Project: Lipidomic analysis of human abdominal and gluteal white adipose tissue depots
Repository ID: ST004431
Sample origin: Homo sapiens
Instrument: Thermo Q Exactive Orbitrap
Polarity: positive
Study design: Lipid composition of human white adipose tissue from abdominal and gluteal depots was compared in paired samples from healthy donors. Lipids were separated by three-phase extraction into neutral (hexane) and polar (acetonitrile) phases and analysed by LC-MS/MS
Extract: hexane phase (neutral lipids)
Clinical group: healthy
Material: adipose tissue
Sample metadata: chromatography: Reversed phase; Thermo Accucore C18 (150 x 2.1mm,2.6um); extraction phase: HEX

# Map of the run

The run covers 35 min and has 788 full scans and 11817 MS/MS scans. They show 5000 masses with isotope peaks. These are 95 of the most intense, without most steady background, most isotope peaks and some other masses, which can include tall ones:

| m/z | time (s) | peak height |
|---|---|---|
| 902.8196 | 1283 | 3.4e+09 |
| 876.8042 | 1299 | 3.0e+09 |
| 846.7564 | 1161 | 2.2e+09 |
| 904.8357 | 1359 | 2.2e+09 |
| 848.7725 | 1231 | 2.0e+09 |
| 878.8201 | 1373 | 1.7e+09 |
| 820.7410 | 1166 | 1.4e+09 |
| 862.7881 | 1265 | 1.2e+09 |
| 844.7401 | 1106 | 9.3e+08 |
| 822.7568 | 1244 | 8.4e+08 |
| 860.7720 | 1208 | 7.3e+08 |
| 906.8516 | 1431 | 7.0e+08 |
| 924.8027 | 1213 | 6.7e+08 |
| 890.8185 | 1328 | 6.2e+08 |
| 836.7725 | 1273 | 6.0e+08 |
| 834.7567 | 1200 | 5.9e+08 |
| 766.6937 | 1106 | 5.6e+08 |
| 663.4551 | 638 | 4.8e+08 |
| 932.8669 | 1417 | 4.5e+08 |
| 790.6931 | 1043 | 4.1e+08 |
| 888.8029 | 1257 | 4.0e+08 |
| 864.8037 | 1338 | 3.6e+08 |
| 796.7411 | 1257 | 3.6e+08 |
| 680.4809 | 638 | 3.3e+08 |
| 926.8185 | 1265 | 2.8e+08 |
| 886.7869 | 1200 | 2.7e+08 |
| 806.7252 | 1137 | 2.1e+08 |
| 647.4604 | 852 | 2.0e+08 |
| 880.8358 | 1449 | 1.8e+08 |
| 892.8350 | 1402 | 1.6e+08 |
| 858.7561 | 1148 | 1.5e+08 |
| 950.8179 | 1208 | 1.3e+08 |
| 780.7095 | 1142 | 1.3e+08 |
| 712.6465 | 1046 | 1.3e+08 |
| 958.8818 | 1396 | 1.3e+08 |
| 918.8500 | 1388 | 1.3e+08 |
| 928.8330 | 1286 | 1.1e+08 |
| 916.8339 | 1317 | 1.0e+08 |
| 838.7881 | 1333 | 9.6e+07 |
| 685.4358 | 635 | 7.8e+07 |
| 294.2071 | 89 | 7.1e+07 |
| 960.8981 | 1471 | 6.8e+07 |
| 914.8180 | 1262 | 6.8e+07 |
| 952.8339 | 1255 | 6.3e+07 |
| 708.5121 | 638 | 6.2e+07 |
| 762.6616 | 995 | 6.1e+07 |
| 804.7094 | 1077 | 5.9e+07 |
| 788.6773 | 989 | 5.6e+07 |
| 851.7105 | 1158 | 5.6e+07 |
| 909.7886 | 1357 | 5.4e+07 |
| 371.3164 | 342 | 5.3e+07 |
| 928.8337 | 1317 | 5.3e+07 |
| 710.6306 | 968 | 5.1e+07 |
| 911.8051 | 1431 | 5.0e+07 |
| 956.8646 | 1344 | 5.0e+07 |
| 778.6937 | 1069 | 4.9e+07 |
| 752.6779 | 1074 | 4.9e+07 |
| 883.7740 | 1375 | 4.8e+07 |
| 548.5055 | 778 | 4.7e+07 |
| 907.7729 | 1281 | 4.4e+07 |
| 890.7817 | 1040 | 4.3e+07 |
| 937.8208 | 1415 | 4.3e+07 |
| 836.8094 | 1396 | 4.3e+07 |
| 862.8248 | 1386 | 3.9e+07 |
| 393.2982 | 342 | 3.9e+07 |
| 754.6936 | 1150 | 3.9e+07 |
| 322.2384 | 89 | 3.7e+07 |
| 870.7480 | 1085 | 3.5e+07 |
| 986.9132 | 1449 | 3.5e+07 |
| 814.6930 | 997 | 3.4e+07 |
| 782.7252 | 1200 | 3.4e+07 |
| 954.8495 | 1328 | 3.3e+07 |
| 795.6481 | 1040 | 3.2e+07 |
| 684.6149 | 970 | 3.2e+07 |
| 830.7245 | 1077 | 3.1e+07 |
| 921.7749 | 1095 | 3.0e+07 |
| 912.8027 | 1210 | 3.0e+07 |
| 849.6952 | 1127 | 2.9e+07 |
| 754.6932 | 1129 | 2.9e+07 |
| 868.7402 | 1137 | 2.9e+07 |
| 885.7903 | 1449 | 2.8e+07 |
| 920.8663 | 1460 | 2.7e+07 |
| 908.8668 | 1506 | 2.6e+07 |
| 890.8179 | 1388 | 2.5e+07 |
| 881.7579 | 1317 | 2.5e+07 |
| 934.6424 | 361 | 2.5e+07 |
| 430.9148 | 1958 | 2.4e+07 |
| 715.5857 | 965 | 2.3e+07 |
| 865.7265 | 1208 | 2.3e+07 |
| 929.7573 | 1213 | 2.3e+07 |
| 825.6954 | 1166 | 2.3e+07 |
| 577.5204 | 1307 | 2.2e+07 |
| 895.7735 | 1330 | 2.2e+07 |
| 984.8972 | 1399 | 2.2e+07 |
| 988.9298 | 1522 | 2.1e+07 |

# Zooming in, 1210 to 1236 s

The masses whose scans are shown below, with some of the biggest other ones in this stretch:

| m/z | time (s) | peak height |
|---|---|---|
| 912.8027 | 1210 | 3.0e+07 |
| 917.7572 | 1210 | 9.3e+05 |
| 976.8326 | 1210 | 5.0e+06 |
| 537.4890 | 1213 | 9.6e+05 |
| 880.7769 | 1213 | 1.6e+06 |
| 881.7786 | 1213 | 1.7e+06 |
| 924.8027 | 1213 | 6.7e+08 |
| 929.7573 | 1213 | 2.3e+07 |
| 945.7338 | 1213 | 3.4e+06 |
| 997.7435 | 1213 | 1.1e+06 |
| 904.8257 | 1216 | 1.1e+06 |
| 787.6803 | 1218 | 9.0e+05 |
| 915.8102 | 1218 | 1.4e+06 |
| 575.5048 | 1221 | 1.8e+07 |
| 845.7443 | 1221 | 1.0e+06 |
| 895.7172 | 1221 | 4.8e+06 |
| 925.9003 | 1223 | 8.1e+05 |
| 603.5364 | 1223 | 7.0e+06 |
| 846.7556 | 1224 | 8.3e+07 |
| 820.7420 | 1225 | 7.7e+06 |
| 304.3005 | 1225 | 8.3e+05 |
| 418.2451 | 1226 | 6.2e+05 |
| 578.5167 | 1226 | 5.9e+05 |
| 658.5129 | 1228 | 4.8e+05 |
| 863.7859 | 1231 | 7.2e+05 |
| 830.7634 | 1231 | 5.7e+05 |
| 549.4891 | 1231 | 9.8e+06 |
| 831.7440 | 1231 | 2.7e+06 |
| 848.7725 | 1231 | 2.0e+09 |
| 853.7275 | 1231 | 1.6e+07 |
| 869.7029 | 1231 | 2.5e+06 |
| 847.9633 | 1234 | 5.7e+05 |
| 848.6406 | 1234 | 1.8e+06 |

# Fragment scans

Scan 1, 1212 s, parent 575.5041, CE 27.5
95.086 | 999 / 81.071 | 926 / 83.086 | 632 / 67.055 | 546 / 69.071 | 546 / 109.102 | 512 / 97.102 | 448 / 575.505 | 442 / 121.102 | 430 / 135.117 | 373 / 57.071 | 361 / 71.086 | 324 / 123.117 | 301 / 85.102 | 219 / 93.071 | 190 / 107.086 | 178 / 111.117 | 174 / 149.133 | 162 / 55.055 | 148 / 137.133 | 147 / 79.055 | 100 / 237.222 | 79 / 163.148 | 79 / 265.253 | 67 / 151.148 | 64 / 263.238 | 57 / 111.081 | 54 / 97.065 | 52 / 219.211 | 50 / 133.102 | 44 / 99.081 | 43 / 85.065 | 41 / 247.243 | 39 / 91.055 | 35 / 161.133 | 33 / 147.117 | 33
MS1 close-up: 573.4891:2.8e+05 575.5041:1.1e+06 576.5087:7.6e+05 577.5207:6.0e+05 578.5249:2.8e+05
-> Ion formula C37H67O4+; adduct and structure open. Likely class: Glycerolipids.
Peaks:
  m/z 55.055 C4H7+
  m/z 57.071 C4H9+
  m/z 67.055 C5H7+
  m/z 69.071 C5H9+
  m/z 71.086 C5H11+
  m/z 79.055 C6H7+
  m/z 81.071 C6H9+
  m/z 83.086 C6H11+
  m/z 85.065 C5H9O+
  m/z 85.102 C6H13+
  m/z 93.071 C7H9+
  m/z 95.086 C7H11+
  m/z 97.065 C6H9O+
  m/z 97.102 C7H13+
  m/z 99.081 C6H11O+
  m/z 107.086 C8H11+
  m/z 109.102 C8H13+
  m/z 111.081 C7H11O+
  m/z 111.117 C8H15+
  m/z 133.102 C10H13+
  m/z 137.133 C10H17+
  m/z 151.148 C11H19+
  m/z 163.148 C12H19+
  m/z 219.211 C16H27+
  m/z 237.222 C16H29O+
  m/z 263.238 C18H31O+
  m/z 575.505 C37H67O4+ precursor

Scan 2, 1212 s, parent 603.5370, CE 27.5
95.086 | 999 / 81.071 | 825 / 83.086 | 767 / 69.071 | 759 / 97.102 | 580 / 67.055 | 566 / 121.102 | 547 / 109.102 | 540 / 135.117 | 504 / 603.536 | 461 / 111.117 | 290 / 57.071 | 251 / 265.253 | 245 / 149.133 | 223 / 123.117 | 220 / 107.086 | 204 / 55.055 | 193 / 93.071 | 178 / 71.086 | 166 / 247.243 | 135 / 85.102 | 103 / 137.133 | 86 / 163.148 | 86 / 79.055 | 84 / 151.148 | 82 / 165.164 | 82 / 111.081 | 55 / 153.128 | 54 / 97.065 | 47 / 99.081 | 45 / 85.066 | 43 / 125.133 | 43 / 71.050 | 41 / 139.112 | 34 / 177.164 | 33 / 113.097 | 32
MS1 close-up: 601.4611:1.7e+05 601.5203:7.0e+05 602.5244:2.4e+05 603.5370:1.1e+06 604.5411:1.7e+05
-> C39H71O4+; most likely C39H72O5 as [M+H-H2O]+. No structure assigned. Likely class: Glycerolipids.
Peaks:
  m/z 55.055 C4H7+
  m/z 57.071 C4H9+
  m/z 67.055 C5H7+
  m/z 69.071 C5H9+
  m/z 71.050 C4H7O+
  m/z 71.086 C5H11+
  m/z 79.055 C6H7+
  m/z 81.071 C6H9+
  m/z 83.086 C6H11+
  m/z 85.066 C5H9O+
  m/z 85.102 C6H13+
  m/z 93.071 C7H9+
  m/z 95.086 C7H11+
  m/z 97.065 C6H9O+
  m/z 97.102 C7H13+
  m/z 99.081 C6H11O+
  m/z 107.086 C8H11+
  m/z 109.102 C8H13+
  m/z 111.081 C7H11O+
  m/z 111.117 C8H15+
  m/z 125.133 C9H17+
  m/z 137.133 C10H17+
  m/z 151.148 C11H19+
  m/z 153.128 C10H17O+
  m/z 163.148 C12H19+
  m/z 165.164 C12H21+
  m/z 247.243 C18H31+
  m/z 265.253 C18H33O+
  m/z 603.536 C39H71O4+ precursor

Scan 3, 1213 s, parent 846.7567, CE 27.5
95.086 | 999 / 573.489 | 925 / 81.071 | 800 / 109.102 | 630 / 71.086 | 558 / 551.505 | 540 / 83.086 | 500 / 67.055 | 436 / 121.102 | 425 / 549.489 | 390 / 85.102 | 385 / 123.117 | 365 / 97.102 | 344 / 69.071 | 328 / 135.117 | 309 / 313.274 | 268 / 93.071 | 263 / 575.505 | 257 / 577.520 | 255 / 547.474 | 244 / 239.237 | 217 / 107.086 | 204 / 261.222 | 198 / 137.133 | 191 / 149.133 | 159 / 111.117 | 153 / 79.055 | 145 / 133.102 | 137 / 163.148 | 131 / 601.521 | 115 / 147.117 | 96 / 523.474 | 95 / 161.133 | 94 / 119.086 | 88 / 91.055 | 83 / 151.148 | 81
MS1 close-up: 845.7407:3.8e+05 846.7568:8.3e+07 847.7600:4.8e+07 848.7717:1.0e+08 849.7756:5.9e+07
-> Lipid: TG 50:3 (C53H96O6, [M+NH4]+).
Peaks:
  m/z 67.055 C5H7+
  m/z 69.071 C5H9+
  m/z 71.086 C5H11+
  m/z 79.055 C6H7+
  m/z 81.071 C6H9+
  m/z 83.086 C6H11+
  m/z 85.102 C6H13+
  m/z 91.055 C7H7+
  m/z 93.071 C7H9+
  m/z 95.086 C7H11+
  m/z 97.102 C7H13+
  m/z 107.086 C8H11+
  m/z 109.102 C8H13+
  m/z 111.117 C8H15+
  m/z 119.086 C9H11+
  m/z 133.102 C10H13+
  m/z 137.133 C10H17+
  m/z 147.117 C11H15+
  m/z 151.148 C11H19+
  m/z 161.133 C12H17+
  m/z 163.148 C12H19+
  m/z 239.237 C16H31O+
  m/z 261.222 C18H29O+
  m/z 313.274 C19H37O3+
  m/z 523.474 C33H63O4+
  m/z 547.474 C35H63O4+
  m/z 549.489 C35H65O4+
  m/z 551.505 C35H67O4+
  m/z 573.489 C37H65O4+
  m/z 575.505 C37H67O4+
  m/z 577.520 C37H69O4+
  m/z 601.521 C39H69O4+

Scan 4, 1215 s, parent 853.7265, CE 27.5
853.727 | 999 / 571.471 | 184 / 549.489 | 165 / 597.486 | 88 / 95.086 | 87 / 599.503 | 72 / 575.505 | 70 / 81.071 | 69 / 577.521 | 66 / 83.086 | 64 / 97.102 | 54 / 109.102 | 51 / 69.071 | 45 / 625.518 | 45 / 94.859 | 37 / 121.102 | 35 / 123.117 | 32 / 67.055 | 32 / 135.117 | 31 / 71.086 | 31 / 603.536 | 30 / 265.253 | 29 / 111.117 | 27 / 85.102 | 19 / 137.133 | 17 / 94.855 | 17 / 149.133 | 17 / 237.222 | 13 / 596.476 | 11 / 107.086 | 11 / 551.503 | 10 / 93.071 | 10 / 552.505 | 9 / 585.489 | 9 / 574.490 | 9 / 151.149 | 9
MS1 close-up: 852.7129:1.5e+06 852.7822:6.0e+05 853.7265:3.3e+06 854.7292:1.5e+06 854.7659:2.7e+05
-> C53H98NaO6+; most likely C53H98O6 as [M+Na]+. No structure assigned. Likely class: Glycerolipids.
Peaks:
  m/z 67.055 C5H7+
  m/z 69.071 C5H9+
  m/z 71.086 C5H11+
  m/z 81.071 C6H9+
  m/z 83.086 C6H11+
  m/z 85.102 C6H13+
  m/z 93.071 C7H9+
  m/z 95.086 C7H11+
  m/z 97.102 C7H13+
  m/z 107.086 C8H11+
  m/z 109.102 C8H13+
  m/z 111.117 C8H15+
  m/z 137.133 C10H17+
  m/z 151.149 C11H19+
  m/z 237.222 C16H29O+
  m/z 265.253 C18H33O+
  m/z 551.503 C33H68NaO4+
  m/z 571.471 C35H64NaO4+
  m/z 599.503 C37H68NaO4+
  m/z 625.518 C39H70NaO4+
  m/z 853.727 C53H98NaO6+ precursor

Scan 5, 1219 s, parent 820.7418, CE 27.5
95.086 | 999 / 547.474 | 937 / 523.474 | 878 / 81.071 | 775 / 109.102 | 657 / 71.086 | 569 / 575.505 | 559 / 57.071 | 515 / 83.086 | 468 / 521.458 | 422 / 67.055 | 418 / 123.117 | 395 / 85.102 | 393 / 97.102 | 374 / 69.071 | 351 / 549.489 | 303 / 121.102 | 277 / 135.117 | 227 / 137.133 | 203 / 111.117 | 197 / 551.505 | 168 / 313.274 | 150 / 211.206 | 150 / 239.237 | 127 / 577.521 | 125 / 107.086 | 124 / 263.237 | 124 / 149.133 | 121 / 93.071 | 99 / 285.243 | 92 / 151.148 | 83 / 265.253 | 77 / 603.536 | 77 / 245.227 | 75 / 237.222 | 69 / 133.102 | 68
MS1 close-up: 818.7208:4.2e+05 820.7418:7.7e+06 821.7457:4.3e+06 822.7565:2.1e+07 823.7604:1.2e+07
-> Lipid: TG 48:2 (C51H94O6, [M+NH4]+).
Peaks:
  m/z 57.071 C4H9+
  m/z 67.055 C5H7+
  m/z 69.071 C5H9+
  m/z 71.086 C5H11+
  m/z 81.071 C6H9+
  m/z 83.086 C6H11+
  m/z 85.102 C6H13+
  m/z 93.071 C7H9+
  m/z 95.086 C7H11+
  m/z 97.102 C7H13+
  m/z 107.086 C8H11+
  m/z 109.102 C8H13+
  m/z 111.117 C8H15+
  m/z 133.102 C10H13+
  m/z 137.133 C10H17+
  m/z 151.148 C11H19+
  m/z 211.206 C14H27O+
  m/z 237.222 C16H29O+
  m/z 239.237 C16H31O+
  m/z 245.227 C18H29+
  m/z 263.237 C18H31O+
  m/z 265.253 C18H33O+
  m/z 285.243 C17H33O3+
  m/z 521.458 C33H61O4+
  m/z 523.474 C33H63O4+
  m/z 547.474 C35H63O4+
  m/z 549.489 C35H65O4+
  m/z 551.505 C35H67O4+
  m/z 575.505 C37H67O4+
  m/z 577.521 C37H69O4+

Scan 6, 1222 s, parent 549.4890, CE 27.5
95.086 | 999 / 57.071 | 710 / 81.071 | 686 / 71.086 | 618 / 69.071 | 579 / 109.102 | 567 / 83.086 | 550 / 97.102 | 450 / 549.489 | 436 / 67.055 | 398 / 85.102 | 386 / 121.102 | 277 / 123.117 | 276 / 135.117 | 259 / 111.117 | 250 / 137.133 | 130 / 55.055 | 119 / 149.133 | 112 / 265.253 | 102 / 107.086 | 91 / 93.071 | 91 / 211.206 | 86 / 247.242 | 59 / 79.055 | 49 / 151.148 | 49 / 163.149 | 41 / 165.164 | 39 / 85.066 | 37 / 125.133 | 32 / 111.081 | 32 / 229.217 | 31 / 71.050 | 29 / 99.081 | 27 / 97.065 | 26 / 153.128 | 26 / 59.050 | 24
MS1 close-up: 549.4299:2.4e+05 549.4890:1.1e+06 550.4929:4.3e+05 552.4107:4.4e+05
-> Appears at about the same time as scan 4, which has this ion among its fragments, so it may be a piece formed before the scan. Without that clue: Ion formula C35H65O4+; adduct and structure open. Likely class: Glycerolipids.
Peaks:
  m/z 55.055 C4H7+
  m/z 57.071 C4H9+
  m/z 67.055 C5H7+
  m/z 69.071 C5H9+
  m/z 71.086 C5H11+
  m/z 79.055 C6H7+
  m/z 81.071 C6H9+
  m/z 83.086 C6H11+
  m/z 85.102 C6H13+
  m/z 93.071 C7H9+
  m/z 95.086 C7H11+
  m/z 97.102 C7H13+
  m/z 107.086 C8H11+
  m/z 109.102 C8H13+
  m/z 111.117 C8H15+
  m/z 137.133 C10H17+
  m/z 151.148 C11H19+
  m/z 163.149 C12H19+
  m/z 211.206 C14H27O+
  m/z 265.253 C18H33O+
  m/z 549.489 C35H65O4+ precursor

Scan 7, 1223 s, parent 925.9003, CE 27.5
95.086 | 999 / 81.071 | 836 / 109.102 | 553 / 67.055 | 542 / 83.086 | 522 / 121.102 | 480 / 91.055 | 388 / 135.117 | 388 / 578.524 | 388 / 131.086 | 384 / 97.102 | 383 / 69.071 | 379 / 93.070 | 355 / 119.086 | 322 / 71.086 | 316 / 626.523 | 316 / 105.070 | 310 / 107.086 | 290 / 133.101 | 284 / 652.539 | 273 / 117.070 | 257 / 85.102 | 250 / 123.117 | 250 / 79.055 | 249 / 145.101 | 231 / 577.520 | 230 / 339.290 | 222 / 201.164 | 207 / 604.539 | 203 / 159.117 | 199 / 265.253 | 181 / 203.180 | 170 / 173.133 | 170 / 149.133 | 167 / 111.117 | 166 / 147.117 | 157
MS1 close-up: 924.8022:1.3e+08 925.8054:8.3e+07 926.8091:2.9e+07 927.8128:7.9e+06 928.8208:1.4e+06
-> Low-mass fragments fit 173.133 C13H17+, 147.117 C11H15+, 145.101 C11H13+, 133.101 C10H13+, 131.086 C10H11+, 119.086 C9H11+, 117.070 C9H9+, 111.117 C8H15+, 109.102 C8H13+, 107.086 C8H11+, 105.070 C8H9+, 97.102 C7H13+, 95.086 C7H11+, 93.070 C7H9+, 91.055 C7H7+, 85.102 C6H13+, 83.086 C6H11+, 81.071 C6H9+, 79.055 C6H7+, 71.086 C5H11+, 69.071 C5H9+, 67.055 C5H7+. Often a marker: 91.055 (benzyl or tropylium); isomers are possible. Formula: undetermined. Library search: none. The spectrum may be mixed.

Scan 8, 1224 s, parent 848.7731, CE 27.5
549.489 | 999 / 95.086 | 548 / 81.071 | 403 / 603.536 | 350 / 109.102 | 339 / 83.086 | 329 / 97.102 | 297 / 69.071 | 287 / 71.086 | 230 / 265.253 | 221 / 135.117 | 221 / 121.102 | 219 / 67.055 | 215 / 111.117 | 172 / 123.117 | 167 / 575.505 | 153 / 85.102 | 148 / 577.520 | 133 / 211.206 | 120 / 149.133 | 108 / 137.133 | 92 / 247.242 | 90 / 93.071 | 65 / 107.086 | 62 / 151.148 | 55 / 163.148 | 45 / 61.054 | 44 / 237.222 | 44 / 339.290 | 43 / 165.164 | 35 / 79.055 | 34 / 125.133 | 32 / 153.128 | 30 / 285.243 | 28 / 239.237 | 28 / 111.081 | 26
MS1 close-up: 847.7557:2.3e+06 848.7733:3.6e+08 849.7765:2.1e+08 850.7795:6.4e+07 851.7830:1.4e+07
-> Comes out with scan 4, and the two masses fit one molecule, C53H98O6, as [M+Na]+ there and [M+NH4]+ here. Lipid: TG 50:2 (C53H98O6, [M+NH4]+). Sum composition; the individual chains are not resolved.
Peaks:
  m/z 67.055 C5H7+
  m/z 69.071 C5H9+
  m/z 71.086 C5H11+
  m/z 81.071 C6H9+
  m/z 83.086 C6H11+
  m/z 85.102 C6H13+
  m/z 93.071 C7H9+
  m/z 95.086 C7H11+
  m/z 97.102 C7H13+
  m/z 107.086 C8H11+
  m/z 109.102 C8H13+
  m/z 111.117 C8H15+
  m/z 137.133 C10H17+
  m/z 151.148 C11H19+
  m/z 163.148 C12H19+
  m/z 211.206 C14H27O+
  m/z 237.222 C16H29O+
  m/z 247.242 C18H31+
  m/z 265.253 C18H33O+
  m/z 549.489 C35H65O4+
  m/z 575.505 C37H67O4+
  m/z 577.520 C37H69O4+
  m/z 603.536 C39H71O4+

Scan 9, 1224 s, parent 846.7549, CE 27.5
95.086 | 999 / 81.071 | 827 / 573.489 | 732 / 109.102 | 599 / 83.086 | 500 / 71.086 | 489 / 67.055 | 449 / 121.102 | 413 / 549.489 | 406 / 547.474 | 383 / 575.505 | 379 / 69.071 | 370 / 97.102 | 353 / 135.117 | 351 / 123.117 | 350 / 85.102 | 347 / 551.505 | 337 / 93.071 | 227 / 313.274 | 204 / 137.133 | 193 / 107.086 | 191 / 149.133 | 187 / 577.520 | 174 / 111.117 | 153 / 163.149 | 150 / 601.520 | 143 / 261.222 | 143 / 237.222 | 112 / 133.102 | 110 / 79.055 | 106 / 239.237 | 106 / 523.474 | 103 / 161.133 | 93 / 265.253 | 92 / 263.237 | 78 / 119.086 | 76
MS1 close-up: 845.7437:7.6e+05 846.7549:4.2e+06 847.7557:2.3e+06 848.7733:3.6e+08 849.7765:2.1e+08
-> Level 3: TG 50:3 | C53H96O6 | [M+NH4]+.
Peaks:
  m/z 67.055 C5H7+
  m/z 69.071 C5H9+
  m/z 71.086 C5H11+
  m/z 79.055 C6H7+
  m/z 81.071 C6H9+
  m/z 83.086 C6H11+
  m/z 85.102 C6H13+
  m/z 93.071 C7H9+
  m/z 95.086 C7H11+
  m/z 97.102 C7H13+
  m/z 107.086 C8H11+
  m/z 109.102 C8H13+
  m/z 111.117 C8H15+
  m/z 119.086 C9H11+
  m/z 133.102 C10H13+
  m/z 137.133 C10H17+
  m/z 161.133 C12H17+
  m/z 163.149 C12H19+
  m/z 237.222 C16H29O+
  m/z 239.237 C16H31O+
  m/z 261.222 C18H29O+
  m/z 263.237 C18H31O+
  m/z 265.253 C18H33O+
  m/z 313.274 C19H37O3+
  m/z 523.474 C33H63O4+
  m/z 547.474 C35H63O4+
  m/z 549.489 C35H65O4+
  m/z 551.505 C35H67O4+
  m/z 573.489 C37H65O4+
  m/z 575.505 C37H67O4+
  m/z 577.520 C37H69O4+
  m/z 601.520 C39H69O4+

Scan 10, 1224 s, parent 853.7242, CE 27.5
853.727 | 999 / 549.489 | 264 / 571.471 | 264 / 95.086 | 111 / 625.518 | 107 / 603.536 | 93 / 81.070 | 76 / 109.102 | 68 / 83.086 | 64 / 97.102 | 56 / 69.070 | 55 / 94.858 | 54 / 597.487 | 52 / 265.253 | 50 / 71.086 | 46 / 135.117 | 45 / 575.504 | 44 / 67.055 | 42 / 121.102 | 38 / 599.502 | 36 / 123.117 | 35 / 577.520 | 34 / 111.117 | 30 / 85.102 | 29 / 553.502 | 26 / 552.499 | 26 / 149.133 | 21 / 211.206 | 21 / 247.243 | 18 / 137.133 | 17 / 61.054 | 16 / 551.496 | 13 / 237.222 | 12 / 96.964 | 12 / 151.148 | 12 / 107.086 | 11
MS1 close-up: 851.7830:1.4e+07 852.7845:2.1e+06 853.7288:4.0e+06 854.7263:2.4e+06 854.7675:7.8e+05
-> Elutes with scan 8, and together they fit one molecule, C53H98O6, as [M+NH4]+ there and [M+Na]+ here. So this ion is probably C53H98NaO6+.
Peaks:
  m/z 67.055 C5H7+
  m/z 69.070 C5H9+
  m/z 71.086 C5H11+
  m/z 81.070 C6H9+
  m/z 83.086 C6H11+
  m/z 85.102 C6H13+
  m/z 95.086 C7H11+
  m/z 97.102 C7H13+
  m/z 107.086 C8H11+
  m/z 109.102 C8H13+
  m/z 111.117 C8H15+
  m/z 137.133 C10H17+
  m/z 151.148 C11H19+
  m/z 211.206 C14H27O+
  m/z 237.222 C16H29O+
  m/z 247.243 C18H31+
  m/z 265.253 C18H33O+
  m/z 553.502 C38H65O2+
  m/z 571.471 C35H64NaO4+
  m/z 577.520 C35H70NaO4+
  m/z 597.487 C37H66NaO4+
  m/z 599.502 C37H68NaO4+
  m/z 625.518 C39H70NaO4+
  m/z 853.727 C53H98NaO6+ precursor

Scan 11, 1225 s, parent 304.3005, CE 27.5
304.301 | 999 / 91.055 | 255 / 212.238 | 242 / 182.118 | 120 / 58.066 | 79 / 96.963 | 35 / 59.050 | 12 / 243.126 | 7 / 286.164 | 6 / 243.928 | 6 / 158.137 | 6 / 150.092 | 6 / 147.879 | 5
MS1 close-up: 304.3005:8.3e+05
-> [M]+ of C21H38N: Benzododecinium, CCCCCCCCCCCC[N+](C)(C)Cc1ccccc1, or an isomer much like it. Likely class: Benzene and substituted derivatives.
Peaks:
  m/z 58.066 C3H8N+
  m/z 91.055 C7H7+
  m/z 212.238 C14H30N+ (loss of C7H8)
  m/z 304.301 C21H38N+ precursor

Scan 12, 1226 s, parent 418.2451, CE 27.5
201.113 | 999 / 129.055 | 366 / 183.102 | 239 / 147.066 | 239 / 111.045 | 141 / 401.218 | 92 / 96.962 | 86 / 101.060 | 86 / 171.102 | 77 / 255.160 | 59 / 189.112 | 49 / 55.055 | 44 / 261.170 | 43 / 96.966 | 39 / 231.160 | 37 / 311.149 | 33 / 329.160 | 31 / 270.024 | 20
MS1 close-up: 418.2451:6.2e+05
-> Ion formula C20H36NO8+; adduct and structure open.
Peaks:
  m/z 55.055 C4H7+
  m/z 101.060 C5H9O2+
  m/z 111.045 C6H7O2+
  m/z 129.055 C6H9O3+
  m/z 147.066 C6H11O4+
  m/z 171.102 C9H15O3+
  m/z 183.102 C10H15O3+
  m/z 189.112 C9H17O4+
  m/z 201.113 C10H17O4+
  m/z 255.160 C14H23O4+
  m/z 261.170 C13H25O5+
  m/z 401.218 C20H33O8+ (loss of NH3)

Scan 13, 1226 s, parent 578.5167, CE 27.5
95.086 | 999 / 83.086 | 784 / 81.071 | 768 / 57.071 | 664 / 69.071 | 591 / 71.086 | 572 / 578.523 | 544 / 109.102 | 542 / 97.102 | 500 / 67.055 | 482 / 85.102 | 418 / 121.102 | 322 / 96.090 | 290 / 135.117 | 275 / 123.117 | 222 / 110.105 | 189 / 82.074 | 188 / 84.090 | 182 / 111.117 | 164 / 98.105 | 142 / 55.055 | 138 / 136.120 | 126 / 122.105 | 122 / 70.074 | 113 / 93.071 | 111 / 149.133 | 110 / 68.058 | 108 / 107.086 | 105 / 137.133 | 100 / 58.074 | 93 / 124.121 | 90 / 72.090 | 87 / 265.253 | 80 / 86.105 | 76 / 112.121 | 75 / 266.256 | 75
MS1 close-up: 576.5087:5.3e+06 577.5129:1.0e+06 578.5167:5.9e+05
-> Tentative formulas, best first: C36H68NO4+, score 0.66. Under C36H68NO4+: peaks explained: 265.253 C18H33O+, 137.133 C10H17+, 111.117 C8H15+, 109.102 C8H13+, 107.086 C8H11+, 97.102 C7H13+, 95.086 C7H11+, 93.071 C7H9+, 85.102 C6H13+, 83.086 C6H11+, 81.071 C6H9+, 71.086 C5H11+, 69.071 C5H9+, 67.055 C5H7+, 57.071 C4H9+, 55.055 C4H7+. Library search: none.

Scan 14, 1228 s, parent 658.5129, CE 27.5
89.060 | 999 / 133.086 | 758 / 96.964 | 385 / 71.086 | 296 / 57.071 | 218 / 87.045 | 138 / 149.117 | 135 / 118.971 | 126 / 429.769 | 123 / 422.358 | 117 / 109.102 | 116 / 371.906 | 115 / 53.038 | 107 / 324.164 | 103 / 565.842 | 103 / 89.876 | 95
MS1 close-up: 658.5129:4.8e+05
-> [M+NH4]+ of C33H68O11; a weak lead is C13-Alcohol-10-ethoxylate, CCCCCCCCCCCCCOCCOCCOCCOCCOCCOCCOCCOCCOCCOCCO or something close to it. Likely class: Organooxygen compounds.
Peaks:
  m/z 53.038 C4H5+
  m/z 57.071 C4H9+
  m/z 71.086 C5H11+
  m/z 87.045 C4H7O2+
  m/z 89.060 C4H9O2+
  m/z 109.102 C8H13+
  m/z 133.086 C6H13O3+
Possible structures for C33H68O11 [M+NH4]+ (probability):
  C13-Alcohol-10-ethoxylate, CCCCCCCCCCCCCOCCOCCOCCOCCOCCOCCOCCOCCOCCOCCO (0.31)
  CC(C)CCCCCCCCCCOCCOCCOCCOCCOCCOCCOCCOCCOCCOCCO (0.05)
  not listed (0.64)

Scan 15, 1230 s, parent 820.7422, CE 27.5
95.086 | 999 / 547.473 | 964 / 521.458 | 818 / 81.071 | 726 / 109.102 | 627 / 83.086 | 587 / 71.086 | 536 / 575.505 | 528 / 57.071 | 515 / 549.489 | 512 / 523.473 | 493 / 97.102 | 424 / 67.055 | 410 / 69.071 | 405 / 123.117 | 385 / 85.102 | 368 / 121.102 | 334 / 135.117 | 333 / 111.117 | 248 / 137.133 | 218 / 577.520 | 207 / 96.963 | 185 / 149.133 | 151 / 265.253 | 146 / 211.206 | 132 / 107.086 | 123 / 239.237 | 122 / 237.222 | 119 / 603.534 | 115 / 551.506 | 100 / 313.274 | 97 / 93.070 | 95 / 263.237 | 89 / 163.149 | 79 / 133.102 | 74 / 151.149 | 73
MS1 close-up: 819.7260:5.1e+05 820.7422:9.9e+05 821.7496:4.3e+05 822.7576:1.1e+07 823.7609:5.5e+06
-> Lipid: TG 48:2 (C51H94O6, [M+NH4]+). Only the total of carbons and double bonds is known.
Peaks:
  m/z 57.071 C4H9+
  m/z 67.055 C5H7+
  m/z 69.071 C5H9+
  m/z 71.086 C5H11+
  m/z 81.071 C6H9+
  m/z 83.086 C6H11+
  m/z 85.102 C6H13+
  m/z 93.070 C7H9+
  m/z 95.086 C7H11+
  m/z 97.102 C7H13+
  m/z 107.086 C8H11+
  m/z 109.102 C8H13+
  m/z 111.117 C8H15+
  m/z 133.102 C10H13+
  m/z 137.133 C10H17+
  m/z 151.149 C11H19+
  m/z 163.149 C12H19+
  m/z 211.206 C14H27O+
  m/z 237.222 C16H29O+
  m/z 263.237 C18H31O+
  m/z 265.253 C18H33O+
  m/z 313.274 C19H37O3+
  m/z 521.458 C33H61O4+
  m/z 523.473 C33H63O4+
  m/z 547.473 C35H63O4+
  m/z 549.489 C35H65O4+
  m/z 551.506 C35H67O4+
  m/z 575.505 C37H67O4+

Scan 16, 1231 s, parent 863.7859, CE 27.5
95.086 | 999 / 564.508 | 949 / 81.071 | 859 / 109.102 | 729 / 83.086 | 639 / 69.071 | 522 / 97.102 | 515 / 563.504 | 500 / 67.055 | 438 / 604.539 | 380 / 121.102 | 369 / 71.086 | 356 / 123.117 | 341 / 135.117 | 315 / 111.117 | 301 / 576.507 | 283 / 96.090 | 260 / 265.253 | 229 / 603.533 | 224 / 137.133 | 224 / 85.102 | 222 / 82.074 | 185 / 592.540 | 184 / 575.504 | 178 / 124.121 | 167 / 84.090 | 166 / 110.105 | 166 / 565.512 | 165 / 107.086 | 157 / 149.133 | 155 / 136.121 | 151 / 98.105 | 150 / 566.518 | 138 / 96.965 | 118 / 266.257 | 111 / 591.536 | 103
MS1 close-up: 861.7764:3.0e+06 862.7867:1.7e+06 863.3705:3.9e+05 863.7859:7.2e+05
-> Ion formula C53H103N2O6+; adduct and structure open. Another ion of the same compound would help confirm this.
Peaks:
  m/z 67.055 C5H7+
  m/z 69.071 C5H9+
  m/z 71.086 C5H11+
  m/z 81.071 C6H9+
  m/z 83.086 C6H11+
  m/z 85.102 C6H13+
  m/z 95.086 C7H11+
  m/z 97.102 C7H13+
  m/z 107.086 C8H11+
  m/z 109.102 C8H13+
  m/z 111.117 C8H15+
  m/z 137.133 C10H17+
  m/z 265.253 C18H33O+
  m/z 563.504 C31H67N2O6+
  m/z 566.518 C35H68NO4+
  m/z 575.504 C32H67N2O6+
  m/z 591.536 C33H71N2O6+
  m/z 603.533 C34H71N2O6+

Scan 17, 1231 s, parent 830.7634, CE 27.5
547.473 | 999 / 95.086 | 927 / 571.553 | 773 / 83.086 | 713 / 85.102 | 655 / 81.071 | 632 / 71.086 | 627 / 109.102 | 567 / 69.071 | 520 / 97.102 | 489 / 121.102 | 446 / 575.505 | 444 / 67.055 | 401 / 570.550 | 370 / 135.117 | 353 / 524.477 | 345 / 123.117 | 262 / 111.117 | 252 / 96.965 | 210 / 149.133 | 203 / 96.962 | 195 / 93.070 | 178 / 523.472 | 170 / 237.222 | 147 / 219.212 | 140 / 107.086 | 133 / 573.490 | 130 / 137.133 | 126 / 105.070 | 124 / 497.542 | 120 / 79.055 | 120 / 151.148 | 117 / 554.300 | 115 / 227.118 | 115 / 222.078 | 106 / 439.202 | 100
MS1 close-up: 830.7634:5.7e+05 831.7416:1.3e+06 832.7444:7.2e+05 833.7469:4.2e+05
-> Ion formula C53H100NO5+; adduct and structure open. Likely class: Glycerolipids.
Peaks:
  m/z 67.055 C5H7+
  m/z 69.071 C5H9+
  m/z 71.086 C5H11+
  m/z 79.055 C6H7+
  m/z 81.071 C6H9+
  m/z 83.086 C6H11+
  m/z 85.102 C6H13+
  m/z 93.070 C7H9+
  m/z 95.086 C7H11+
  m/z 97.102 C7H13+
  m/z 105.070 C8H9+
  m/z 107.086 C8H11+
  m/z 109.102 C8H13+
  m/z 111.117 C8H15+
  m/z 137.133 C10H17+
  m/z 151.148 C11H19+
  m/z 219.212 C16H27+
  m/z 222.078 C11H12NO4+
  m/z 237.222 C16H29O+
  m/z 547.473 C35H63O4+
  m/z 570.550 C35H72NO4+
  m/z 573.490 C37H65O4+
  m/z 575.505 C37H67O4+

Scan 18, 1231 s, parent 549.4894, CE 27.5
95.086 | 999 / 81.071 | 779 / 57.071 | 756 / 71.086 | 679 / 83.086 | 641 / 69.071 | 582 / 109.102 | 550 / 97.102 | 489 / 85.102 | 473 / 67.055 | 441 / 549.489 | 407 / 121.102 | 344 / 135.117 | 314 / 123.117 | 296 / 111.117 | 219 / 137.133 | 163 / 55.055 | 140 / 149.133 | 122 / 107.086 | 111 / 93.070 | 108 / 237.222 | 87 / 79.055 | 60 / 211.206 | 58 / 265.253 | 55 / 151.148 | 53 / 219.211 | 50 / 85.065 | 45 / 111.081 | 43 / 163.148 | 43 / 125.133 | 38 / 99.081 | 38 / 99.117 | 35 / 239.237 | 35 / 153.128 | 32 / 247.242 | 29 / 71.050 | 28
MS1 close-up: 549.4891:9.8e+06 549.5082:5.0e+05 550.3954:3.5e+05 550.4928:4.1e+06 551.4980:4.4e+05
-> Elutes with scan 8, which has this ion among its fragments, so it may be a piece broken off in the ion source. Without that clue: Ion formula C35H65O4+; adduct and structure open. Likely class: Glycerolipids.
Peaks:
  m/z 55.055 C4H7+
  m/z 57.071 C4H9+
  m/z 67.055 C5H7+
  m/z 69.071 C5H9+
  m/z 71.086 C5H11+
  m/z 79.055 C6H7+
  m/z 81.071 C6H9+
  m/z 83.086 C6H11+
  m/z 85.065 C5H9O+
  m/z 85.102 C6H13+
  m/z 93.070 C7H9+
  m/z 95.086 C7H11+
  m/z 97.102 C7H13+
  m/z 107.086 C8H11+
  m/z 109.102 C8H13+
  m/z 111.081 C7H11O+
  m/z 111.117 C8H15+
  m/z 137.133 C10H17+
  m/z 151.148 C11H19+
  m/z 163.148 C12H19+
  m/z 211.206 C14H27O+
  m/z 219.211 C16H27+
  m/z 237.222 C16H29O+
  m/z 549.489 C35H65O4+ precursor

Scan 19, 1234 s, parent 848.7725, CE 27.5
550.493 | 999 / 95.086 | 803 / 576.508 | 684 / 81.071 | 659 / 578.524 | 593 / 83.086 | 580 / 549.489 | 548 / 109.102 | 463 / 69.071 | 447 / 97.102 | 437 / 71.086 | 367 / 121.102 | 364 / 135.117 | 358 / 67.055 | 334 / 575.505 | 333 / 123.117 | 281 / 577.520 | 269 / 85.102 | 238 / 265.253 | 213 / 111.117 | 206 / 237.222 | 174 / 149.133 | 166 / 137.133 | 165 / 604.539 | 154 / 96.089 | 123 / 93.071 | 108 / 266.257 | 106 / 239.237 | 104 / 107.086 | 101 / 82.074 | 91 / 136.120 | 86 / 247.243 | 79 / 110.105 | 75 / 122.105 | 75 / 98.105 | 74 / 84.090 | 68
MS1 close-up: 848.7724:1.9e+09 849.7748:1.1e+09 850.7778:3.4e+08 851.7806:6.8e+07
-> This mass peaks at the same time as that of scan 4, and together they fit one molecule, C53H98O6, as [M+Na]+ there and [M+NH4]+ here. Level 3: TG 50:2 | C53H98O6 | [M+NH4]+.
Peaks:
  m/z 67.055 C5H7+
  m/z 69.071 C5H9+
  m/z 71.086 C5H11+
  m/z 81.071 C6H9+
  m/z 83.086 C6H11+
  m/z 85.102 C6H13+
  m/z 93.071 C7H9+
  m/z 95.086 C7H11+
  m/z 97.102 C7H13+
  m/z 107.086 C8H11+
  m/z 109.102 C8H13+
  m/z 111.117 C8H15+
  m/z 137.133 C10H17+
  m/z 237.222 C16H29O+
  m/z 239.237 C16H31O+
  m/z 247.243 C18H31+
  m/z 265.253 C18H33O+
  m/z 549.489 C35H65O4+
  m/z 575.505 C37H67O4+
  m/z 577.520 C37H69O4+

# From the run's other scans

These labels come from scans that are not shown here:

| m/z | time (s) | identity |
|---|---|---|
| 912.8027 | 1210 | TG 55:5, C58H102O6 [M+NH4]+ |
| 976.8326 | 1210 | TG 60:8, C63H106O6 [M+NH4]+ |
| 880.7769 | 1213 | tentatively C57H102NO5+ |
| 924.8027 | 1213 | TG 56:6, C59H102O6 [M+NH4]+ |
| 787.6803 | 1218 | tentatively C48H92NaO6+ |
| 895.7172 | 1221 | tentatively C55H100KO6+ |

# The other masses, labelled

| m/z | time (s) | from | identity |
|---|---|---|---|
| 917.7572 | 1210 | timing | probably [M+Na]+ of the molecule that gives 912.8027 (TG 55:5) |
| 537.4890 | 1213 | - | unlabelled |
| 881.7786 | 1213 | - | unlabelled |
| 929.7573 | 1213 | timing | probably [M+Na]+ of the molecule that gives 924.8027 (TG 56:6) |
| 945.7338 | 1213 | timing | probably [M+K]+ of the molecule that gives 924.8027 (TG 56:6) |
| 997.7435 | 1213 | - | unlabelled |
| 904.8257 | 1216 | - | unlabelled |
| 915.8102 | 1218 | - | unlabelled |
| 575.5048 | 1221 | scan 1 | C37H67O4+ |
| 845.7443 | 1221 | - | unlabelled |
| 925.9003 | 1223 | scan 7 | unlabelled |
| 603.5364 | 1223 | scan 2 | probably C39H72O5 [M+H-H2O]+ |
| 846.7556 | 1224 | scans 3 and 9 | TG 50:3, C53H96O6 [M+NH4]+ |
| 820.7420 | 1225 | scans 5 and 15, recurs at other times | TG 48:2, C51H94O6 [M+NH4]+ (perhaps background, or a peak's tail) |
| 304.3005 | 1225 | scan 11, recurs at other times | Benzododecinium or an isomer, C21H38N [M]+, usually a lab contaminant (perhaps background, or a peak's tail) |
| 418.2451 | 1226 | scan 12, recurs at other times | C20H36NO8+ (perhaps background, or a peak's tail) |
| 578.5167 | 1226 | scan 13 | unlabelled |
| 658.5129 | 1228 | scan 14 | tentatively C13-Alcohol-10-ethoxylate or an isomer, C33H68O11 [M+NH4]+, usually a lab contaminant |
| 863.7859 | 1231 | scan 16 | probably C53H103N2O6+ |
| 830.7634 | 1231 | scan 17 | C53H100NO5+ |
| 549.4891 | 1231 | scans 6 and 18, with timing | C35H65O4+, probably an in-source fragment of the molecule that gives 848.7725 (TG 50:2) |
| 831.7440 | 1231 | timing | probably [M+H]+ of the molecule that gives 848.7725 (TG 50:2) |
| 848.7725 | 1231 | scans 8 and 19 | TG 50:2, C53H98O6 [M+NH4]+ |
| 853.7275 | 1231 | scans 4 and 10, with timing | probably [M+Na]+ of the molecule that gives 848.7725 (TG 50:2) |
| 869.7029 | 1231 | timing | probably [M+K]+ of the molecule that gives 848.7725 (TG 50:2) |
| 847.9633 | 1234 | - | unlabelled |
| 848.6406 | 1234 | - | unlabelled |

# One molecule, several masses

- At 1210 s, 2 masses probably come from one molecule, TG 55:5 (C58H102O6): 912.8027 [M+NH4]+ and 917.7572 [M+Na]+.
- At 1213 s, 3 masses probably come from one molecule, TG 56:6 (C59H102O6): 924.8027 [M+NH4]+, 929.7573 [M+Na]+ and 945.7338 [M+K]+.
- At 1231 s, 5 masses probably come from one molecule, TG 50:2 (C53H98O6): 848.7725 [M+NH4]+, 831.7440 [M+H]+, 853.7275 [M+Na]+, 869.7029 [M+K]+ and 549.4891 fragment.